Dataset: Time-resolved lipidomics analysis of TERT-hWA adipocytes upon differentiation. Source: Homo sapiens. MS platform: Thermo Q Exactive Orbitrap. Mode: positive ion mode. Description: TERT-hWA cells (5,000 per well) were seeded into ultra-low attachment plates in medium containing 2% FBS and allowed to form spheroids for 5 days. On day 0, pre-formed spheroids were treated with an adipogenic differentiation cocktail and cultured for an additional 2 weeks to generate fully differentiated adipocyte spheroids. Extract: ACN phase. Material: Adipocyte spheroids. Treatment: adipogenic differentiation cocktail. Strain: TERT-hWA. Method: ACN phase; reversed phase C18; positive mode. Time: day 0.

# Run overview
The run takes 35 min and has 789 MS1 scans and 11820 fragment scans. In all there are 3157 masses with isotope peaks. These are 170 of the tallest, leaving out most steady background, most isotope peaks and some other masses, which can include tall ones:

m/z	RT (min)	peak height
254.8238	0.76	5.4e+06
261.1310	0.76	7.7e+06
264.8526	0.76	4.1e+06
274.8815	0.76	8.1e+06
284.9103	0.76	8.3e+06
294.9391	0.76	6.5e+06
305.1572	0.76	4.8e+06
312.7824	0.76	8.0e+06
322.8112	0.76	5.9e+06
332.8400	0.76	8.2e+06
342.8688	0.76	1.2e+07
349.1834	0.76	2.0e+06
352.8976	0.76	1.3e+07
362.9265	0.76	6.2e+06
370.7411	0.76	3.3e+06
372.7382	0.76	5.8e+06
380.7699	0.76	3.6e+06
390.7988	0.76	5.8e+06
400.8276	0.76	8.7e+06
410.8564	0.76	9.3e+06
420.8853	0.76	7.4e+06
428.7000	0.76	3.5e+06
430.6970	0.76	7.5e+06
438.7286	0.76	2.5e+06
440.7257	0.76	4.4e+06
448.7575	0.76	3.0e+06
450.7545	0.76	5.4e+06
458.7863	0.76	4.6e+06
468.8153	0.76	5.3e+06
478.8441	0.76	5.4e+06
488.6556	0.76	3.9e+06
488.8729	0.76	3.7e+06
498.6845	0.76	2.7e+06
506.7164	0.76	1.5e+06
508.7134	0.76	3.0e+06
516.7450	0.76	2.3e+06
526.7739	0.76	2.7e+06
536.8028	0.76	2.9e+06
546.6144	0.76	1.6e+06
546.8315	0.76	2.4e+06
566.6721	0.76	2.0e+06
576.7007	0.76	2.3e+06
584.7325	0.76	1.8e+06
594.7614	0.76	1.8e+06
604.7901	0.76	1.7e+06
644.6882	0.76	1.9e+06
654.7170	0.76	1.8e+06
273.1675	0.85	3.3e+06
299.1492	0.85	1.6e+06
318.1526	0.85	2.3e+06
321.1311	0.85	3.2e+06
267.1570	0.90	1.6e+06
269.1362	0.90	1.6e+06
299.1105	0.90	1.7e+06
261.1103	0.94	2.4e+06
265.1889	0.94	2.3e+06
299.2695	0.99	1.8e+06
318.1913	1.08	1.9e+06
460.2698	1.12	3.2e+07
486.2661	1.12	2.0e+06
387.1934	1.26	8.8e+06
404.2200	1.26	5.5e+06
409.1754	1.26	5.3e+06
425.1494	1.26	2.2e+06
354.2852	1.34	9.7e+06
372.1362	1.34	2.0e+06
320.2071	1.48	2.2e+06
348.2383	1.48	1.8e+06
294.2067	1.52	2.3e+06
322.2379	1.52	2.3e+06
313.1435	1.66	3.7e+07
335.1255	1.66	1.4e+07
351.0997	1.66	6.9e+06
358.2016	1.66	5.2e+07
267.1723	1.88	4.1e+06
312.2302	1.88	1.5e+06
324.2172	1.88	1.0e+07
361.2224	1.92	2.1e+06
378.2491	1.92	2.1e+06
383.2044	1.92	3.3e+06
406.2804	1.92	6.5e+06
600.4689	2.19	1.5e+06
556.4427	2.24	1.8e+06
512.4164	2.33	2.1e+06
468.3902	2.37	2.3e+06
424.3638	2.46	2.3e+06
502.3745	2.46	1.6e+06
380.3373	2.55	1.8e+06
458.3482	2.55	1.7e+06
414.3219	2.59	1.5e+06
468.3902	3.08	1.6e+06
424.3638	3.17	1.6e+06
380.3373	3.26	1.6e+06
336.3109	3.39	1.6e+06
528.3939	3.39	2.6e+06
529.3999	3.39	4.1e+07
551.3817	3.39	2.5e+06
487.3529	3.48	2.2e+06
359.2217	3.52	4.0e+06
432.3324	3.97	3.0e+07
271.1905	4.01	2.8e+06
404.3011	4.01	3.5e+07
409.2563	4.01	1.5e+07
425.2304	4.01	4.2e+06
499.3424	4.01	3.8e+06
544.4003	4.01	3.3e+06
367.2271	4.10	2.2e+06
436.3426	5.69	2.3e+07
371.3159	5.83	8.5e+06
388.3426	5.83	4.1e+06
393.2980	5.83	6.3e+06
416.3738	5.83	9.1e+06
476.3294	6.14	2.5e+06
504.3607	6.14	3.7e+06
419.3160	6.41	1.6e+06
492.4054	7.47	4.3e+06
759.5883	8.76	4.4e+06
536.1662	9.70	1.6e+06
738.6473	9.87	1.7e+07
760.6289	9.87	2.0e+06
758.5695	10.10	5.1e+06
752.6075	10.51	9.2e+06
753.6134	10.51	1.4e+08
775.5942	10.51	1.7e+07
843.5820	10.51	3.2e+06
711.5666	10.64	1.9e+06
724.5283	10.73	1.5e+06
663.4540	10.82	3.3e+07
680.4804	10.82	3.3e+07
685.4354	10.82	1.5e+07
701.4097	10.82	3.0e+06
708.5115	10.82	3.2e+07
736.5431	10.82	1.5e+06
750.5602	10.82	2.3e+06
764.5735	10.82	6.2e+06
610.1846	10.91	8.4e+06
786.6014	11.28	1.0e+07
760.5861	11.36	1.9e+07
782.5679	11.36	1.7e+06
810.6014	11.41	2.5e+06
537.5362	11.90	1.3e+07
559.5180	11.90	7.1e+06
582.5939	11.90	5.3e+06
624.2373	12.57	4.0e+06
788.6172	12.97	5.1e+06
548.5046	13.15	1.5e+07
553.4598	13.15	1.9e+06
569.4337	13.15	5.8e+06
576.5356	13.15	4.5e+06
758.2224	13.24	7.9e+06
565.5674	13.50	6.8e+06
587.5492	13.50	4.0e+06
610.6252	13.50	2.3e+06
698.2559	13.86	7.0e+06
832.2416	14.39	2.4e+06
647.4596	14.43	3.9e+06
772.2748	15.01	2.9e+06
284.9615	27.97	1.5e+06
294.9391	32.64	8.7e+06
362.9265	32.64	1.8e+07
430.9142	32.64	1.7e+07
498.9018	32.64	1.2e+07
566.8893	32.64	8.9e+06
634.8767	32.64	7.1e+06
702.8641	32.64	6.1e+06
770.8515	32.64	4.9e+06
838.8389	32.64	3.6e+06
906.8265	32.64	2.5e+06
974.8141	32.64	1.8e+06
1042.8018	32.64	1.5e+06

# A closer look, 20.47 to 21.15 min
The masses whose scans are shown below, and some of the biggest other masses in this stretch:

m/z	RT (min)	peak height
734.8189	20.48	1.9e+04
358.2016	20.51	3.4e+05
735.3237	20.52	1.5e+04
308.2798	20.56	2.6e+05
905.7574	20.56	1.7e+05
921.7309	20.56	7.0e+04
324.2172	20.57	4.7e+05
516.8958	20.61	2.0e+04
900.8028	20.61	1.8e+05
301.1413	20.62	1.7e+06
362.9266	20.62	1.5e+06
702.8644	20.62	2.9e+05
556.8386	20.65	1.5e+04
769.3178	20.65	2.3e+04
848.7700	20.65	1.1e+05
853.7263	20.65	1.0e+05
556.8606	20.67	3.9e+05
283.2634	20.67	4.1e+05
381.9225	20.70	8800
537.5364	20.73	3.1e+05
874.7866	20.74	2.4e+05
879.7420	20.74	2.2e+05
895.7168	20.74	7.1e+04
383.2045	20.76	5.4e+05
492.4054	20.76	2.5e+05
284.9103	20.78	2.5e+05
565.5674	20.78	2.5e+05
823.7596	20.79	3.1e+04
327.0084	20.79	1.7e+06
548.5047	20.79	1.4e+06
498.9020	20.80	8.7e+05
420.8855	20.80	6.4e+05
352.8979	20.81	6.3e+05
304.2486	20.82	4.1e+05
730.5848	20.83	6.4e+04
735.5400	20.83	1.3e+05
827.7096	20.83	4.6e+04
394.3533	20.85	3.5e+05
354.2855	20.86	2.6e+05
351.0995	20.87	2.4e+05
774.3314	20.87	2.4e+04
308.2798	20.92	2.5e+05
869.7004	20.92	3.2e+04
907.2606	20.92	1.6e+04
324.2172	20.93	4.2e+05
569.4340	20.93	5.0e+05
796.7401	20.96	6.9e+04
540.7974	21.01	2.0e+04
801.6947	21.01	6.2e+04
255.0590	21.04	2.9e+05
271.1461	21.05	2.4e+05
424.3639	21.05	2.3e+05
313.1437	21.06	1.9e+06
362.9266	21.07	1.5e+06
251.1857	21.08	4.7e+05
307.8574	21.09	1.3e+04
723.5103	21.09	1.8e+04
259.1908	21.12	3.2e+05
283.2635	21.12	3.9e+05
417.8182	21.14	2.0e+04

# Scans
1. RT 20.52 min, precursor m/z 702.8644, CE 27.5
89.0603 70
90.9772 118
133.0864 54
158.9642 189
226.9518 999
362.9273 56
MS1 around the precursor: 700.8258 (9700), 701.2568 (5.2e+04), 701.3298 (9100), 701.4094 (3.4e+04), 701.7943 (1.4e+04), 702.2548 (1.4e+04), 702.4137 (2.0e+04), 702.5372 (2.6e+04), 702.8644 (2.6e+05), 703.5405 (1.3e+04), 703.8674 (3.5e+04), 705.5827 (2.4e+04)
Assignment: By mass alone: 133.0864 C6H13O3+, 89.0603 C4H9O2+. No formula scored well. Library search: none.

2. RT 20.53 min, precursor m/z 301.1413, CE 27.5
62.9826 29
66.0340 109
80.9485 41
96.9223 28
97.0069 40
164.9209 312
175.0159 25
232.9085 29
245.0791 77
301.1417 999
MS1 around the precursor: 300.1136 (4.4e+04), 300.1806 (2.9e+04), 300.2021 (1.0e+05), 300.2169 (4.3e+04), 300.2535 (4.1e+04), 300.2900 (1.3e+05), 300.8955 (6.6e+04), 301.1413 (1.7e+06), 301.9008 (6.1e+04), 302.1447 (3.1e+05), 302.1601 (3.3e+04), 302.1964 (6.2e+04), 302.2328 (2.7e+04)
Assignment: Best ion formula, uncertain: C16H22NaO4+. This scan alone may not settle the call.

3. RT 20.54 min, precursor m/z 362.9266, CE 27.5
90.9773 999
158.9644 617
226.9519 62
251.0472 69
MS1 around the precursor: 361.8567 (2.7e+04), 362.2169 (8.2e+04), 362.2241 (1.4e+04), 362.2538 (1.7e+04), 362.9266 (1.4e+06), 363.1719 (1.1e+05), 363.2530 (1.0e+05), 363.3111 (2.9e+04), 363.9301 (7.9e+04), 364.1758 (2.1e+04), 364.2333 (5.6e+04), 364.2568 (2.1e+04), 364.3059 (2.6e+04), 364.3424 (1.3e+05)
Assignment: Likely salt cluster ion. Confidence 0.94.

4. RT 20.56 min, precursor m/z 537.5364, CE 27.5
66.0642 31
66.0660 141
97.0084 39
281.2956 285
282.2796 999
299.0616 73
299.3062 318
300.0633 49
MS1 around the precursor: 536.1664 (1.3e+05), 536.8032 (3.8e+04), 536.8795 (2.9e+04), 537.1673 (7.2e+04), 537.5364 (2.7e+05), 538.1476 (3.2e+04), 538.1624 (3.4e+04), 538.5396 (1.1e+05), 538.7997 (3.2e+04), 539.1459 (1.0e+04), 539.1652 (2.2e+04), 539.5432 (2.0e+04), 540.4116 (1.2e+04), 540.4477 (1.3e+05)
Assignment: Likely formula C34H68N2O2 ([M+H]+, ion C34H69N2O2+). The call may need more than this one scan. Confidence 0.70.
Assigned peaks:
  281.2956 = C18H37N2+
  282.2796 = C18H36NO+
  299.3062 = C18H39N2O+
Structure candidates for C34H68N2O2 [M+H]+, most likely first:
  N-[2-(hexadecanoylamino)ethyl]hexadecanamide, CCCCCCCCCCCCCCCC(=O)NCCNC(=O)CCCCCCCCCCCCCCC, p=0.48
  other, p=0.52

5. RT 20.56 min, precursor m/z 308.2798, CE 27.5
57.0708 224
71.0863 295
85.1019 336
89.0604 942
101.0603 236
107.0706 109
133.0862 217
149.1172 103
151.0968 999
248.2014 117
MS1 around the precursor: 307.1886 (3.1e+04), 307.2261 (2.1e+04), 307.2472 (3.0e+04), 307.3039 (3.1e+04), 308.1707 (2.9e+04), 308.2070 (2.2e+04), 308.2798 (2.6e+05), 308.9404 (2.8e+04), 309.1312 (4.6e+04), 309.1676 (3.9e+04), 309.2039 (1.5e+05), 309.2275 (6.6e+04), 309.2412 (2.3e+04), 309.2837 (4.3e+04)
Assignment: Tentatively 2-[2-(2-decoxyethoxy)ethoxy]ethanol, CCCCCCCCCCOCCOCCOCCO or a related isomer (C16H34O4, [M+NH4]+). Confidence 0.51. Class: Organooxygen compounds.
Assigned peaks:
  57.0708 = C4H9+
  71.0863 = C5H11+
  85.1019 = C6H13+
  101.0603 = C5H9O2+
  107.0706 = C4H11O3+
  149.1172 = C7H17O3+
  151.0968 = C6H15O4+
Structure candidates for C16H34O4 [M+NH4]+, most likely first:
  2-[2-(2-decoxyethoxy)ethoxy]ethanol, CCCCCCCCCCOCCOCCOCCO, p=0.39
  2-[2-(2-decan-2-yloxyethoxy)ethoxy]ethanol, CCCCCCCCC(C)OCCOCCOCCO, p=0.18
  other, p=0.43

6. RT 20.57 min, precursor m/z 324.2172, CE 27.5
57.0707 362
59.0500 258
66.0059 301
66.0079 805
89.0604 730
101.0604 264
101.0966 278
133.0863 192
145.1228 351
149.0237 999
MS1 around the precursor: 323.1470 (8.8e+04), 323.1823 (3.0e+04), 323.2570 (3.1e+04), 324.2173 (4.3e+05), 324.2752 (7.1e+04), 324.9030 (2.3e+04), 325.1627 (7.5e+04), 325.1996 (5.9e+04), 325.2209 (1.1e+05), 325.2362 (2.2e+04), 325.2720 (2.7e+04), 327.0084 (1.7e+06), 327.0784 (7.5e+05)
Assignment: Best ion formula, uncertain: C18H30NO4+. Confidence 0.69.
Assigned peaks:
  57.0707 = C4H9+
  59.0500 = C3H7O+
  101.0604 = C5H9O2+
  101.0966 = C6H13O+
  145.1228 = C8H17O2+
  149.0237 = C8H5O3+

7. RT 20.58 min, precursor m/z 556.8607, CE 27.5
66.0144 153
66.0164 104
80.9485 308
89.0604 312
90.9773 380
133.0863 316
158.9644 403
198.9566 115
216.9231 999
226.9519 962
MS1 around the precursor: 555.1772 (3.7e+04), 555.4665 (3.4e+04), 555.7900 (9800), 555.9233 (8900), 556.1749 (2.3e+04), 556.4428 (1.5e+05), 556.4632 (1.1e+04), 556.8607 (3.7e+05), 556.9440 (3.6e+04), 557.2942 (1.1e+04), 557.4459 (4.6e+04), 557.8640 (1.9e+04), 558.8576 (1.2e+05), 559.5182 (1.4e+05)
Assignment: Likely inorganic or metal-containing ion. Confidence 0.80.

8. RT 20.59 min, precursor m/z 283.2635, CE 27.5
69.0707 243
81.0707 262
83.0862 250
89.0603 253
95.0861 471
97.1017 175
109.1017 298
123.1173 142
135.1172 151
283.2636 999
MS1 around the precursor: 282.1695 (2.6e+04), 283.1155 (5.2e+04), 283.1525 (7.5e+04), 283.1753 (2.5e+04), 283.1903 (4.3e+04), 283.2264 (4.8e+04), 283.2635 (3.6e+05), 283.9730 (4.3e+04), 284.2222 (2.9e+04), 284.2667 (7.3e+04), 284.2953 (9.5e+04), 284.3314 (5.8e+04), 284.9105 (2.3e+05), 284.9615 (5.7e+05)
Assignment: Likely formula C18H34O2 ([M+H]+, ion C18H35O2+). Confidence 0.79.
Assigned peaks:
  69.0707 = C5H9+
  81.0707 = C6H9+
  83.0862 = C6H11+
  95.0861 = C7H11+
  97.1017 = C7H13+
  109.1017 = C8H13+
  123.1173 = C9H15+
  135.1172 = C10H15+
  283.2636 = C18H35O2+ precursor

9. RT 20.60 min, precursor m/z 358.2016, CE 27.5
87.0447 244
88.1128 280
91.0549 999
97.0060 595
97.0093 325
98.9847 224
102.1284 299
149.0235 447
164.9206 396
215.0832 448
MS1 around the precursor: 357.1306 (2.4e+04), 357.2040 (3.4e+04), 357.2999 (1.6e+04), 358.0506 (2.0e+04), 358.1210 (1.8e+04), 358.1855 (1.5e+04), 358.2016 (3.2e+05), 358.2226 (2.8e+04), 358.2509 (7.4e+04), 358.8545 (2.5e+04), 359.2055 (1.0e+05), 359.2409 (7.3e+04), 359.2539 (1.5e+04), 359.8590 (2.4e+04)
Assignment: Best ion formula, uncertain: C21H28NO4+. This scan alone may not settle the call.

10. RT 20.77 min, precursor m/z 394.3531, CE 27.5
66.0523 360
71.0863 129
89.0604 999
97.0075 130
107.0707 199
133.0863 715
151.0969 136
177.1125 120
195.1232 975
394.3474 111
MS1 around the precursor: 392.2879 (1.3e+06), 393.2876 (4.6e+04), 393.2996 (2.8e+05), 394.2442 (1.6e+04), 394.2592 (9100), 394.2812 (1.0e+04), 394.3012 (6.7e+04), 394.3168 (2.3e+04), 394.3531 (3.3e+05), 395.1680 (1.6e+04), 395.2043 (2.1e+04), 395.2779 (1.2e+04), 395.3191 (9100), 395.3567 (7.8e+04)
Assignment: Likely formula C21H44O5 ([M+NH4]+, ion C21H48NO5+). Confidence 0.87. Class: Organooxygen compounds.
Assigned peaks:
  71.0863 = C5H11+
  107.0707 = C4H11O3+
  151.0969 = C6H15O4+
  195.1232 = C8H19O5+
Structure candidates for C21H44O5 [M+NH4]+, most likely first:
  2-[2-[2-(2-tridecoxyethoxy)ethoxy]ethoxy]ethanol, CCCCCCCCCCCCCOCCOCCOCCOCCO, p=0.23
  CCCCCCCCCCCC(C)OCCOCCOCCOCCO (in silico), p=0.04
  other, p=0.73

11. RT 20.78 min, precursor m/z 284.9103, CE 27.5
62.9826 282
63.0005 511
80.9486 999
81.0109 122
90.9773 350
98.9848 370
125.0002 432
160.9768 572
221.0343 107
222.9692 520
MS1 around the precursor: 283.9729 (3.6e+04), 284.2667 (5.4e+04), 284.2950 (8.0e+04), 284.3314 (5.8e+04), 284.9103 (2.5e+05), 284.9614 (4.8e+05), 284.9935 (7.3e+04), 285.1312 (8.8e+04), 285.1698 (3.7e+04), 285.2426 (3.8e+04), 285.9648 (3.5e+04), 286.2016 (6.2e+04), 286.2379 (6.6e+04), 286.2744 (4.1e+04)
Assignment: Likely inorganic or metal-containing ion. This scan alone may not settle the call. Confidence 0.78. The spectrum may be mixed.

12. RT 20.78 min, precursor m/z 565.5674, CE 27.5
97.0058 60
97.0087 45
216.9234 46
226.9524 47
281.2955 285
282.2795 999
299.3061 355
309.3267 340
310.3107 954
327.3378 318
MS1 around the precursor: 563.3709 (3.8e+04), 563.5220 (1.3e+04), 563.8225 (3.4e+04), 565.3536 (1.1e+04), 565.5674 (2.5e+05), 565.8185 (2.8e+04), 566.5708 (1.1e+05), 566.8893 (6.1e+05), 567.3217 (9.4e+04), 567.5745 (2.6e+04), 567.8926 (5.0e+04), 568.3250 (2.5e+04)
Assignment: Likely N-[2-(hexadecanoylamino)ethyl]octadecanamide, CCCCCCCCCCCCCCCCCC(=O)NCCNC(=O)CCCCCCCCCCCCCCC or a close isomer (C36H72N2O2, [M+H]+). Confidence 0.72.
Assigned peaks:
  281.2955 = C18H37N2+
  282.2795 = C18H36NO+
  299.3061 = C18H39N2O+
  309.3267 = C20H41N2+
  310.3107 = C20H40NO+
  327.3378 = C20H43N2O+

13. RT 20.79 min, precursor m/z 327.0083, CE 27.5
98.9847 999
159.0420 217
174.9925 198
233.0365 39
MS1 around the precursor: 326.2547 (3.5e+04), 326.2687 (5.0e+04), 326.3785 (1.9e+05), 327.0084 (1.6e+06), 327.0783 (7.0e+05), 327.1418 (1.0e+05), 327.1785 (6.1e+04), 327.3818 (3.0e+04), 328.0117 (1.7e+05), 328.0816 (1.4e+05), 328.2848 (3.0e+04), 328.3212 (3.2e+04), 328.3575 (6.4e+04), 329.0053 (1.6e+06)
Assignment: Best ion formula, uncertain: C9H19Cl3O4P+.

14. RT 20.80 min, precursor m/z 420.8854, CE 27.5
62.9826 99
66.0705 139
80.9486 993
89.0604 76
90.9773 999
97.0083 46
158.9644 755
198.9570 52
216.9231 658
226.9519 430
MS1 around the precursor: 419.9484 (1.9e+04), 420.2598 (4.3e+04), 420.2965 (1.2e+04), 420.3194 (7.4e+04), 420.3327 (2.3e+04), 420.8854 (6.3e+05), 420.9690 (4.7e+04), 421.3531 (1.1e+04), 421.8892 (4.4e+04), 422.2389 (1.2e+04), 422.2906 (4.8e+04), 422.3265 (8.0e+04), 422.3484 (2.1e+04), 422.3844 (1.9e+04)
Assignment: Likely inorganic or metal-containing ion. Confidence 0.80.

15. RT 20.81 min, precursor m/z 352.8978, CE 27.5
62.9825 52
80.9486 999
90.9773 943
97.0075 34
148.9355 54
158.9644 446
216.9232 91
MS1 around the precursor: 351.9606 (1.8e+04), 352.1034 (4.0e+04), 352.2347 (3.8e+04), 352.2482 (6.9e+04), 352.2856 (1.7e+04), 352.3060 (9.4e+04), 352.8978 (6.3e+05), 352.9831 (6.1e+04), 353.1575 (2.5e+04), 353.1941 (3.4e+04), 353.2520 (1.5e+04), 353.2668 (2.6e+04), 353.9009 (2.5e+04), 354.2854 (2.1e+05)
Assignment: Likely inorganic or metal-containing ion. Confidence 0.80.

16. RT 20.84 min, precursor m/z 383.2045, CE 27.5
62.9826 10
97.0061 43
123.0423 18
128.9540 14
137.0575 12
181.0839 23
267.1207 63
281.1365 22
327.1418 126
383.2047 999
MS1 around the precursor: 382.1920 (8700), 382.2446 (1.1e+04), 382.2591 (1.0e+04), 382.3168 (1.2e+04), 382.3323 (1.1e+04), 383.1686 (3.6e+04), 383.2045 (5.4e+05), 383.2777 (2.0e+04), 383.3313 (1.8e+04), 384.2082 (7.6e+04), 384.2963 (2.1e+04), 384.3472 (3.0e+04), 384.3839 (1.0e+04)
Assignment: [M+Na]+ of C18H32O7, probably Tributyl citrate, CCCCOC(=O)CC(O)(CC(=O)OCCCC)C(=O)OCCCC. Confidence 0.83. Class: Carboxylic acids and derivatives.
Assigned peaks:
  123.0423 = C5H8NaO2+
  137.0575 = C6H10NaO2+
  181.0839 = C8H14NaO3+
  267.1207 = C12H20NaO5+
  281.1365 = C13H22NaO5+
  327.1418 = C14H24NaO7+ loss of C4H8
  383.2047 = C18H32NaO7+ precursor
Structure candidates for C18H32O7 [M+Na]+, most likely first:
  Tributyl citrate, CCCCOC(=O)CC(O)(CC(=O)OCCCC)C(=O)OCCCC, p=0.83
  tris(2-methylpropyl) 2-hydroxypropane-1,2,3-tricarboxylate, CC(C)COC(=O)CC(O)(CC(=O)OCC(C)C)C(=O)OCC(C)C, p=0.05
  other, p=0.12

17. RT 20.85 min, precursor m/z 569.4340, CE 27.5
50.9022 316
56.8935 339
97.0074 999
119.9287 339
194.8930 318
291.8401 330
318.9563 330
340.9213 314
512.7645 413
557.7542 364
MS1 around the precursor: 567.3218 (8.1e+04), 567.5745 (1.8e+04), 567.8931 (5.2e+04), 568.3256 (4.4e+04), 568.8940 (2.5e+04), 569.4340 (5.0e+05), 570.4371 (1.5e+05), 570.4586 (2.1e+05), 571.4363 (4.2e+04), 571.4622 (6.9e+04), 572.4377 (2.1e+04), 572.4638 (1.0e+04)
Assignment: Composition C35H62KO3+; not identified further. This ion alone may not settle the call. Some main peaks are unassigned, so the spectrum may be mixed.

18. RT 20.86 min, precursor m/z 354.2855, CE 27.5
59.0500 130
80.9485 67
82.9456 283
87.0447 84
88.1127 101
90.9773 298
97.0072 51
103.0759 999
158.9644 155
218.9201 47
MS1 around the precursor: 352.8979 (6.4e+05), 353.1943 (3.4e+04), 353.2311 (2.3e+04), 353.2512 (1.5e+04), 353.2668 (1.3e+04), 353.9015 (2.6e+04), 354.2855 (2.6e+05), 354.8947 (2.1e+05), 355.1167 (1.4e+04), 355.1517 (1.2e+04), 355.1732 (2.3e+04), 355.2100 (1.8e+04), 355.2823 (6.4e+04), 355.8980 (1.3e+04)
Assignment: Tentatively CCCCOCCOCCOCOCCOCCOCCCC (C17H36O6, [M+NH4]+). Confidence 0.61.
Assigned peaks:
  59.0500 = C3H7O+
  87.0447 = C4H7O2+
  103.0759 = C5H11O2+
Structure candidates for C17H36O6 [M+NH4]+, most likely first:
  CCCCOCCOCCOCOCCOCCOCCCC, p=0.61
  other, p=0.39

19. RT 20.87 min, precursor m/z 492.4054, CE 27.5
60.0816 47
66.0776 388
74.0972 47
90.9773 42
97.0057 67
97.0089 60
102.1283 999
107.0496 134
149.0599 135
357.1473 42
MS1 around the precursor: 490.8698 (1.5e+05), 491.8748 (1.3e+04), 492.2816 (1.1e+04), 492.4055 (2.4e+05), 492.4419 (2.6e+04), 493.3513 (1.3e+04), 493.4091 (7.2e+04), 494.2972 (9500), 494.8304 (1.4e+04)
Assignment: Best ion formula, uncertain: C30H54NO4+. This scan alone may not settle the call. Confidence 0.77.
Assigned peaks:
  60.0816 = C3H10N+
  74.0972 = C4H12N+
  102.1283 = C6H16N+
  107.0496 = C7H7O+
  149.0599 = C9H9O2+

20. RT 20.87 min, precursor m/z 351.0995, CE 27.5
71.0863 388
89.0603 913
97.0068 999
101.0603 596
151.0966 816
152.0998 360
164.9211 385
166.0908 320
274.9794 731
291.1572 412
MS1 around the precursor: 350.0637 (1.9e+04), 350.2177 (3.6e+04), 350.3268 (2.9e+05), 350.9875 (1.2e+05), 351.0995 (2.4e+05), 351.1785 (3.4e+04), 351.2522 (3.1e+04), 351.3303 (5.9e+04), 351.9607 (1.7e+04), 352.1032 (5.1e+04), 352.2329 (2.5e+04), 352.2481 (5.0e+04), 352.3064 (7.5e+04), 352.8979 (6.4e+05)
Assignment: Composition C19H20KO4+; not identified further. This ion alone may not settle the call. The spectrum may be mixed.

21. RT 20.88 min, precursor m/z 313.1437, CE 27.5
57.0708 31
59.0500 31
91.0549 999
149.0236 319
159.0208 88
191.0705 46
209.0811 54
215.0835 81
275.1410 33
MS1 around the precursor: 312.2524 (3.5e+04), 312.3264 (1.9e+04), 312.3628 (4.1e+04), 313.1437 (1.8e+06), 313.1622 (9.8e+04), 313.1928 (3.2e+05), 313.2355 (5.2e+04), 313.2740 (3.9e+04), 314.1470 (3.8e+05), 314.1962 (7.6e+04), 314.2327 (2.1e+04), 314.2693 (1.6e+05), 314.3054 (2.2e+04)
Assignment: Likely Benzyl butyl phthalate, CCCCOC(=O)c1ccccc1C(=O)OCc1ccccc1 or a close isomer (C19H20O4, [M+H]+). Confidence 0.83. Class: Benzene and substituted derivatives.
Assigned peaks:
  91.0549 = C7H7+
  149.0236 = C8H5O3+
  191.0705 = C11H11O3+
  209.0811 = C11H13O4+

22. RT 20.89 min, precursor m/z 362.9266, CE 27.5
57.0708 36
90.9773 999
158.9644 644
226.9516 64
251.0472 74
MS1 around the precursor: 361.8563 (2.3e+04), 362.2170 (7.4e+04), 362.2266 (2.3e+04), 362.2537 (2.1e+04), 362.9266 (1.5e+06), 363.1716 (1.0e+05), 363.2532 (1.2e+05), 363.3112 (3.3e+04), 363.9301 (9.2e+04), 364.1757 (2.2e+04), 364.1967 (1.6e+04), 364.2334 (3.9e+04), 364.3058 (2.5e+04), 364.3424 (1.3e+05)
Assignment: Likely salt cluster ion. Confidence 0.94.

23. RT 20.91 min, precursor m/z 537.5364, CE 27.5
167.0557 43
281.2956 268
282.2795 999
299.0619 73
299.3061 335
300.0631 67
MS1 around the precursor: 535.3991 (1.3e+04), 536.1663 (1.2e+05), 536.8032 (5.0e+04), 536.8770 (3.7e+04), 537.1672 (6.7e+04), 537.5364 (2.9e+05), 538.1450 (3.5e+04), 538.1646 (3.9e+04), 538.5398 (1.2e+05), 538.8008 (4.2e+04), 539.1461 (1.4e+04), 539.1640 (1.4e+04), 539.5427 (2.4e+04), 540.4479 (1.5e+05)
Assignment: Likely N-[2-(hexadecanoylamino)ethyl]hexadecanamide, CCCCCCCCCCCCCCCC(=O)NCCNC(=O)CCCCCCCCCCCCCCC or a close isomer (C34H68N2O2, [M+H]+). Confidence 0.73. Class: Fatty Acyls.
Assigned peaks:
  281.2956 = C18H37N2+
  282.2795 = C18H36NO+
  299.3061 = C18H39N2O+

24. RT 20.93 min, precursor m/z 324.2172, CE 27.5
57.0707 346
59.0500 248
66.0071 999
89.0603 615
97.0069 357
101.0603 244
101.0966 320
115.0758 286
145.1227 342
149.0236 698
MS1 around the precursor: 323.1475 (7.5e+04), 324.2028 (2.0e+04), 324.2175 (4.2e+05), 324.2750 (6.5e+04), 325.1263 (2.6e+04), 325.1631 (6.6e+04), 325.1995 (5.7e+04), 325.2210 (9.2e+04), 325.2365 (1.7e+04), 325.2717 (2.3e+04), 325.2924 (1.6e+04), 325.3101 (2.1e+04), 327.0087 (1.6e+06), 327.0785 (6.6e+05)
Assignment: Composition C18H30NO4+; not identified further. This scan alone may not settle the call. Confidence 0.94.
Assigned peaks:
  57.0707 = C4H9+
  59.0500 = C3H7O+
  101.0603 = C5H9O2+
  101.0966 = C6H13O+
  115.0758 = C6H11O2+
  145.1227 = C8H17O2+
  149.0236 = C8H5O3+

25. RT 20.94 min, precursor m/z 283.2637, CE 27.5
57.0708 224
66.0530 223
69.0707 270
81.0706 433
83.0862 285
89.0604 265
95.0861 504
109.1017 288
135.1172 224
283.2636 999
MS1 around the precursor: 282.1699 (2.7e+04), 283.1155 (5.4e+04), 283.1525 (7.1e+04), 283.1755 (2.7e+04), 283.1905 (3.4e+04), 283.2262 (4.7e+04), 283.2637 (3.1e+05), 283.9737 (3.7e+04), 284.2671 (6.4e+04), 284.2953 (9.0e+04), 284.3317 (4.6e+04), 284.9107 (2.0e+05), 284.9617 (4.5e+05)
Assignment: Likely formula C18H34O2 ([M+H]+, ion C18H35O2+). Confidence 0.80.
Assigned peaks:
  57.0708 = C4H9+
  69.0707 = C5H9+
  81.0706 = C6H9+
  83.0862 = C6H11+
  95.0861 = C7H11+
  109.1017 = C8H13+
  135.1172 = C10H15+
  283.2636 = C18H35O2+ precursor

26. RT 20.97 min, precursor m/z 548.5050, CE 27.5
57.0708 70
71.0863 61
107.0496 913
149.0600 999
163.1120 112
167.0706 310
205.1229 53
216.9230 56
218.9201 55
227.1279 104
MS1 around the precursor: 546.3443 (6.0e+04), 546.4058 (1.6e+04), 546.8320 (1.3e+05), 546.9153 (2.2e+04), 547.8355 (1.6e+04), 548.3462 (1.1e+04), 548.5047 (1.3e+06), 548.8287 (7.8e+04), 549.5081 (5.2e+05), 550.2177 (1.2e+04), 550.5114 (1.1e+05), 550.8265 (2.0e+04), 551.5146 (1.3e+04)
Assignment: Likely Irganox 1076, CCCCCCCCCCCCCCCCCCOC(=O)CCc1cc(C(C)(C)C)c(O)c(C(C)(C)C)c1 or a close isomer (C35H62O3, [M+NH4]+). Confidence 0.83. Class: Fatty Acyls.
Assigned peaks:
  57.0708 = C4H9+
  71.0863 = C5H11+
  107.0496 = C7H7O+
  149.0600 = C9H9O2+
  163.1120 = C11H15O+
  167.0706 = C9H11O3+
  205.1229 = C13H17O2+

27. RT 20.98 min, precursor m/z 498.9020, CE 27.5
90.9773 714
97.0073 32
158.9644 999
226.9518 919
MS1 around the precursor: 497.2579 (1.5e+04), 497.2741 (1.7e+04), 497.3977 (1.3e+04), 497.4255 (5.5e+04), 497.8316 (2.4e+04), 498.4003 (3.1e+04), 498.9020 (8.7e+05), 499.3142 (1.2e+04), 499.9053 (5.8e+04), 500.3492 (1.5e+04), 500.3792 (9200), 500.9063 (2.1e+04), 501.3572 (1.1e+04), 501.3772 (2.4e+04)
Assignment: Likely salt cluster ion. Confidence 0.96.

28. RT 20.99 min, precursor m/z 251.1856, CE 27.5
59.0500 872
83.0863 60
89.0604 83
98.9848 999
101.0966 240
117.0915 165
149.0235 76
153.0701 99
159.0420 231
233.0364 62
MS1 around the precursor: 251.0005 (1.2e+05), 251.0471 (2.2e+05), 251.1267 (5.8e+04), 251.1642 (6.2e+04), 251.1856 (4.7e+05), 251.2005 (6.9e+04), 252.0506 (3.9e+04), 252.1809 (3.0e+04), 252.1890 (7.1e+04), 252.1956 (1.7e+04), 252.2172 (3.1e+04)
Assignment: Likely formula C12H26O5 ([M+H]+, ion C12H27O5+). Confidence 0.98. Class: Organooxygen compounds. The spectrum may be mixed.
Assigned peaks:
  59.0500 = C3H7O+
  83.0863 = C6H11+
  89.0604 = C4H9O2+
  101.0966 = C6H13O+
  117.0915 = C6H13O2+
Structure candidates for C12H26O5 [M+H]+, most likely first:
  Tetrapropylene glycol, CC(O)COC(C)COC(C)COC(C)CO, p=0.31
  1-[2-[2-(2-hydroxypropoxy)propoxy]propoxy]propan-2-ol, CC(O)COCC(C)OCC(C)OCC(C)O, p=0.06
  3-[3-[3-(3-hydroxypropoxy)propoxy]propoxy]propan-1-ol, OCCCOCCCOCCCOCCCO, p=0.05
  CC(O)COC(C)COCC(C)OCC(C)O, p=0.03
  other, p=0.55

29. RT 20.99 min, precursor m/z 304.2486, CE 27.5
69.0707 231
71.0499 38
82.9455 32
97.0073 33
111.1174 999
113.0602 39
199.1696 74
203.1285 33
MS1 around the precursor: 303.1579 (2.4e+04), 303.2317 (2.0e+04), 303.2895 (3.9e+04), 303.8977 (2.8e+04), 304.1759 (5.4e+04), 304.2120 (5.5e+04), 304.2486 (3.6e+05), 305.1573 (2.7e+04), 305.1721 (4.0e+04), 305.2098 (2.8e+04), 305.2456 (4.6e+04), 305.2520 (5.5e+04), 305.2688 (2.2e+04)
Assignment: [M+NH4]+ of C16H30O4, probably 2,2,4-Trimethyl-1,3-pentadienol diisobutyrate, CC(C)C(=O)OCC(C)(C)C(OC(=O)C(C)C)C(C)C. Confidence 0.88. Class: Carboxylic acids and derivatives.
Assigned peaks:
  69.0707 = C5H9+
  111.1174 = C8H15+
  199.1696 = C12H23O2+
Structure candidates for C16H30O4 [M+NH4]+, most likely first:
  2,2,4-Trimethyl-1,3-pentadienol diisobutyrate, CC(C)C(=O)OCC(C)(C)C(OC(=O)C(C)C)C(C)C, p=0.88
  (3-butanoyloxy-2,2,4-trimethylpentyl) butanoate, CCCC(=O)OCC(C)(C)C(OC(=O)CCC)C(C)C, p=0.04
  other, p=0.08

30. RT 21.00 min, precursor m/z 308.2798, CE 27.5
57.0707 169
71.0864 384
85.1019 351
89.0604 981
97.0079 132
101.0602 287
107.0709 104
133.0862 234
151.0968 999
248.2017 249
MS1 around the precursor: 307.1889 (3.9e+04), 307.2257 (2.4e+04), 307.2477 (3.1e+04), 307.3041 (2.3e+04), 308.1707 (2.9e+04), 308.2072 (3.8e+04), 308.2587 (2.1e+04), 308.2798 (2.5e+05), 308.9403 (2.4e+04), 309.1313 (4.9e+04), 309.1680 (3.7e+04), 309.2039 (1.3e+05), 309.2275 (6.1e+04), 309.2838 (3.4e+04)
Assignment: Tentatively 2-[2-(2-decoxyethoxy)ethoxy]ethanol, CCCCCCCCCCOCCOCCOCCO or a related isomer (C16H34O4, [M+NH4]+). Confidence 0.51.
Assigned peaks:
  57.0707 = C4H9+
  71.0864 = C5H11+
  85.1019 = C6H13+
  101.0602 = C5H9O2+
  107.0709 = C4H11O3+
  151.0968 = C6H15O4+
Structure candidates for C16H34O4 [M+NH4]+, most likely first:
  2-[2-(2-decoxyethoxy)ethoxy]ethanol, CCCCCCCCCCOCCOCCOCCO, p=0.39
  2-[2-(2-decan-2-yloxyethoxy)ethoxy]ethanol, CCCCCCCCC(C)OCCOCCOCCO, p=0.18
  other, p=0.43

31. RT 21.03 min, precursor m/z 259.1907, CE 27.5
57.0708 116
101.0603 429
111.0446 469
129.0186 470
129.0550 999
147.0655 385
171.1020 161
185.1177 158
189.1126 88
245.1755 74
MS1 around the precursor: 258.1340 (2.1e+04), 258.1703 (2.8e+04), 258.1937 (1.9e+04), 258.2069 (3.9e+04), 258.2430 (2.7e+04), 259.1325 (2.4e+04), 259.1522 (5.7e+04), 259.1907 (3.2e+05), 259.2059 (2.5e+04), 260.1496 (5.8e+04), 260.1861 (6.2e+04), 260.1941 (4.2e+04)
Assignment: Likely formula C14H26O4 ([M+H]+, ion C14H27O4+). Confidence 1.00. Class: Fatty Acyls.
Assigned peaks:
  57.0708 = C4H9+
  101.0603 = C5H9O2+
  111.0446 = C6H7O2+
  129.0550 = C6H9O3+
  147.0655 = C6H11O4+
  171.1020 = C9H15O3+ loss of C5H12O
  185.1177 = C10H17O3+ loss of C4H10O
  189.1126 = C9H17O4+ loss of C5H10
  245.1755 = C13H25O4+ loss of CH2

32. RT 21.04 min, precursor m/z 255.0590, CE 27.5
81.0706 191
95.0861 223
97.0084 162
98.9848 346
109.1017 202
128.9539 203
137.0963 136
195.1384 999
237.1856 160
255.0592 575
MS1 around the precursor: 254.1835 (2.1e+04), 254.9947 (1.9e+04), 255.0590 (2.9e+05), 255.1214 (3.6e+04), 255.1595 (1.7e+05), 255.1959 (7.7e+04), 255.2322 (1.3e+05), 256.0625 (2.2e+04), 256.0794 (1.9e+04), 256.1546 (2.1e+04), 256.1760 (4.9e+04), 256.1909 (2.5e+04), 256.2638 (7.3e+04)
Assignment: No formula scored well. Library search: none. The spectrum may be mixed.

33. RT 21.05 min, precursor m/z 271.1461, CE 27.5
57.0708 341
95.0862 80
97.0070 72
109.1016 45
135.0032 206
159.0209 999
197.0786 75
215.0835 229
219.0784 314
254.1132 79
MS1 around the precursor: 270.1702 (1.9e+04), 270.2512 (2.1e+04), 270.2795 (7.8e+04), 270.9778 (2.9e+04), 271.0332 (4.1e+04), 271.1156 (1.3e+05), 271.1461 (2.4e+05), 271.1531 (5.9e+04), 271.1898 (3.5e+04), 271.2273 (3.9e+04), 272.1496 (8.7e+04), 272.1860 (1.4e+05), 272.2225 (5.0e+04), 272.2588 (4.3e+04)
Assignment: Best ion formula, uncertain: C14H24O3P+. The call may need more than this one scan. Confidence 0.72. The spectrum may be mixed.
Assigned peaks:
  57.0708 = C4H9+
  95.0862 = C7H11+
  109.1016 = C8H13+
  159.0209 = C6H8O3P+
  215.0835 = C10H16O3P+ loss of C4H8
Structure candidates for C14H23O3P [M+H]+, most likely first:
  (2,4-ditert-butylphenyl) dihydrogen phosphite, CC(C)(C)c1ccc(OP(O)O)c(C(C)(C)C)c1, p=0.23
  other, p=0.77

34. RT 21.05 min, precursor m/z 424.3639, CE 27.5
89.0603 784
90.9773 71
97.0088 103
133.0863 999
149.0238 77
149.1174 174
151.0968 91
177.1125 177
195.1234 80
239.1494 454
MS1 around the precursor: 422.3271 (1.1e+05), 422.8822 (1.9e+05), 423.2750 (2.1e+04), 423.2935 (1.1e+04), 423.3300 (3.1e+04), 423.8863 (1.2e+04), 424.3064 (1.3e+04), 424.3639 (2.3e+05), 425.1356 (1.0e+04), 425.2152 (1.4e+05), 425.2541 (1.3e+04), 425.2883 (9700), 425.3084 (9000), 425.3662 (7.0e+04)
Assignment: Likely Laureth-5, CCCCCCCCCCCCOCCOCCOCCOCCOCCO or a close isomer (C22H46O6, [M+NH4]+). Confidence 0.75. Class: Organooxygen compounds.
Assigned peaks:
  149.1174 = C7H17O3+
  151.0968 = C6H15O4+
  195.1234 = C8H19O5+
  239.1494 = C10H23O6+
Structure candidates for C22H46O6 [M+NH4]+, most likely first:
  Laureth-5, CCCCCCCCCCCCOCCOCCOCCOCCOCCO, p=0.47
  CCCCCCCCCCC(C)OCCOCCOCCOCCOCCO, p=0.17
  CCCCCCCCCC(CC)OCCOCCOCCOCCOCCO, p=0.09
  CCCCCCCC(CCCC)OCCOCCOCCOCCOCCO, p=0.04
  other, p=0.23

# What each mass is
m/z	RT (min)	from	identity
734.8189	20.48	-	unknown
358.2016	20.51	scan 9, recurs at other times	tentatively C21H28NO4+ (perhaps background, or a peak's tail)
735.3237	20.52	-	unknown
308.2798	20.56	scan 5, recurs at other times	tentatively 2-[2-(2-decoxyethoxy)ethoxy]ethanol or an isomer, C16H34O4 [M+NH4]+, usually a lab contaminant (perhaps background, or a peak's tail)
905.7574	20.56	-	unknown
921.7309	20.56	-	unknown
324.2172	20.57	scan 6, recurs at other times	tentatively C18H30NO4+ (perhaps background, or a peak's tail)
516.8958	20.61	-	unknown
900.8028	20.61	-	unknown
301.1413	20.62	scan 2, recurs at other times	tentatively C16H22NaO4+ (perhaps background, or a peak's tail)
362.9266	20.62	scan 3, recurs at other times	probably a salt cluster ion (perhaps background, or a peak's tail)
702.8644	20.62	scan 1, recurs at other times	unknown (perhaps background, or a peak's tail)
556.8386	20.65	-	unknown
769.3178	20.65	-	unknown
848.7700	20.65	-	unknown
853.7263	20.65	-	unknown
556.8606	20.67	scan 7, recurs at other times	probably an inorganic or metal-containing ion (perhaps background, or a peak's tail)
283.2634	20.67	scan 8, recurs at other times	probably C18H34O2 [M+H]+ (perhaps background, or a peak's tail)
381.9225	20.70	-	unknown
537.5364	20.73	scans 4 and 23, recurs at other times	likely N-[2-(hexadecanoylamino)ethyl]hexadecanamide or an isomer, C34H68N2O2 [M+H]+, usually a lab contaminant (perhaps background, or a peak's tail)
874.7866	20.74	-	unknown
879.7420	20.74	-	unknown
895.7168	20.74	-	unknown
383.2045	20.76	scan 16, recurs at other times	likely Tributyl citrate, C18H32O7 [M+Na]+, usually a lab contaminant (perhaps background, or a peak's tail)
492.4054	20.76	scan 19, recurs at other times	tentatively C30H54NO4+ (perhaps background, or a peak's tail)
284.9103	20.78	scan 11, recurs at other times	probably an inorganic or metal-containing ion (perhaps background, or a peak's tail)
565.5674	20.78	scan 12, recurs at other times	likely N-[2-(hexadecanoylamino)ethyl]octadecanamide or an isomer, C36H72N2O2 [M+H]+, usually a lab contaminant (perhaps background, or a peak's tail)
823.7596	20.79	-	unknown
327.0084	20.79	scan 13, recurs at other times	tentatively C9H19Cl3O4P+ (perhaps background, or a peak's tail)
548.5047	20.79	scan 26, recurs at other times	likely Irganox 1076 or an isomer, C35H62O3 [M+NH4]+, usually a lab contaminant (perhaps background, or a peak's tail)
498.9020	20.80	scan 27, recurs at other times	probably a salt cluster ion (perhaps background, or a peak's tail)
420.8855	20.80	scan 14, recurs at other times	probably an inorganic or metal-containing ion (perhaps background, or a peak's tail)
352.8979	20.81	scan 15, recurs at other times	probably an inorganic or metal-containing ion (perhaps background, or a peak's tail)
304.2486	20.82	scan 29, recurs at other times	likely 2,2,4-Trimethyl-1,3-pentadienol diisobutyrate, C16H30O4 [M+NH4]+, usually a lab contaminant (perhaps background, or a peak's tail)
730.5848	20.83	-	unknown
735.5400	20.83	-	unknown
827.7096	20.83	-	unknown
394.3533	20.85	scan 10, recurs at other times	probably C21H44O5 [M+NH4]+ (perhaps background, or a peak's tail)
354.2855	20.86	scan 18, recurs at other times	tentatively CCCCOCCOCCOCOCCOCCOCCCC, C17H36O6 [M+NH4]+, usually a lab contaminant (perhaps background, or a peak's tail)
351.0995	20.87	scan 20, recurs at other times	probably C19H20KO4+ (the spectrum may be mixed) (perhaps background, or a peak's tail)
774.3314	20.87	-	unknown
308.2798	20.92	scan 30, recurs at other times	tentatively 2-[2-(2-decoxyethoxy)ethoxy]ethanol or an isomer, C16H34O4 [M+NH4]+, usually a lab contaminant (perhaps background, or a peak's tail)
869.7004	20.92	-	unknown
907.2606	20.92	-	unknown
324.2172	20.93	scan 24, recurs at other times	probably C18H30NO4+ (perhaps background, or a peak's tail)
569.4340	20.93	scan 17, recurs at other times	probably C35H62KO3+ (the spectrum may be mixed) (perhaps background, or a peak's tail)
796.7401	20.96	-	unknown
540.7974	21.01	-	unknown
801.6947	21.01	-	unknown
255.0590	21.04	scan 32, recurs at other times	unknown (perhaps background, or a peak's tail)
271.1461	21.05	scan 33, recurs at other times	tentatively C14H24O3P+ (the spectrum may be mixed) (perhaps background, or a peak's tail)
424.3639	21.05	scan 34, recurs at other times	likely Laureth-5 or an isomer, C22H46O6 [M+NH4]+, usually a lab contaminant (perhaps background, or a peak's tail)
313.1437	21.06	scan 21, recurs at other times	likely Benzyl butyl phthalate or an isomer, C19H20O4 [M+H]+, usually a lab contaminant (perhaps background, or a peak's tail)
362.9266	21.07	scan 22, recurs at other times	probably a salt cluster ion (perhaps background, or a peak's tail)
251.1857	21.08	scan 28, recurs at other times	probably C12H26O5 [M+H]+ (the spectrum may be mixed) (perhaps background, or a peak's tail)
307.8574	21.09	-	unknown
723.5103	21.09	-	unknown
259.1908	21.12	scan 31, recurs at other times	probably C14H26O4 [M+H]+ (perhaps background, or a peak's tail)
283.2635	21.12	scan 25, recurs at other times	probably C18H34O2 [M+H]+ (perhaps background, or a peak's tail)
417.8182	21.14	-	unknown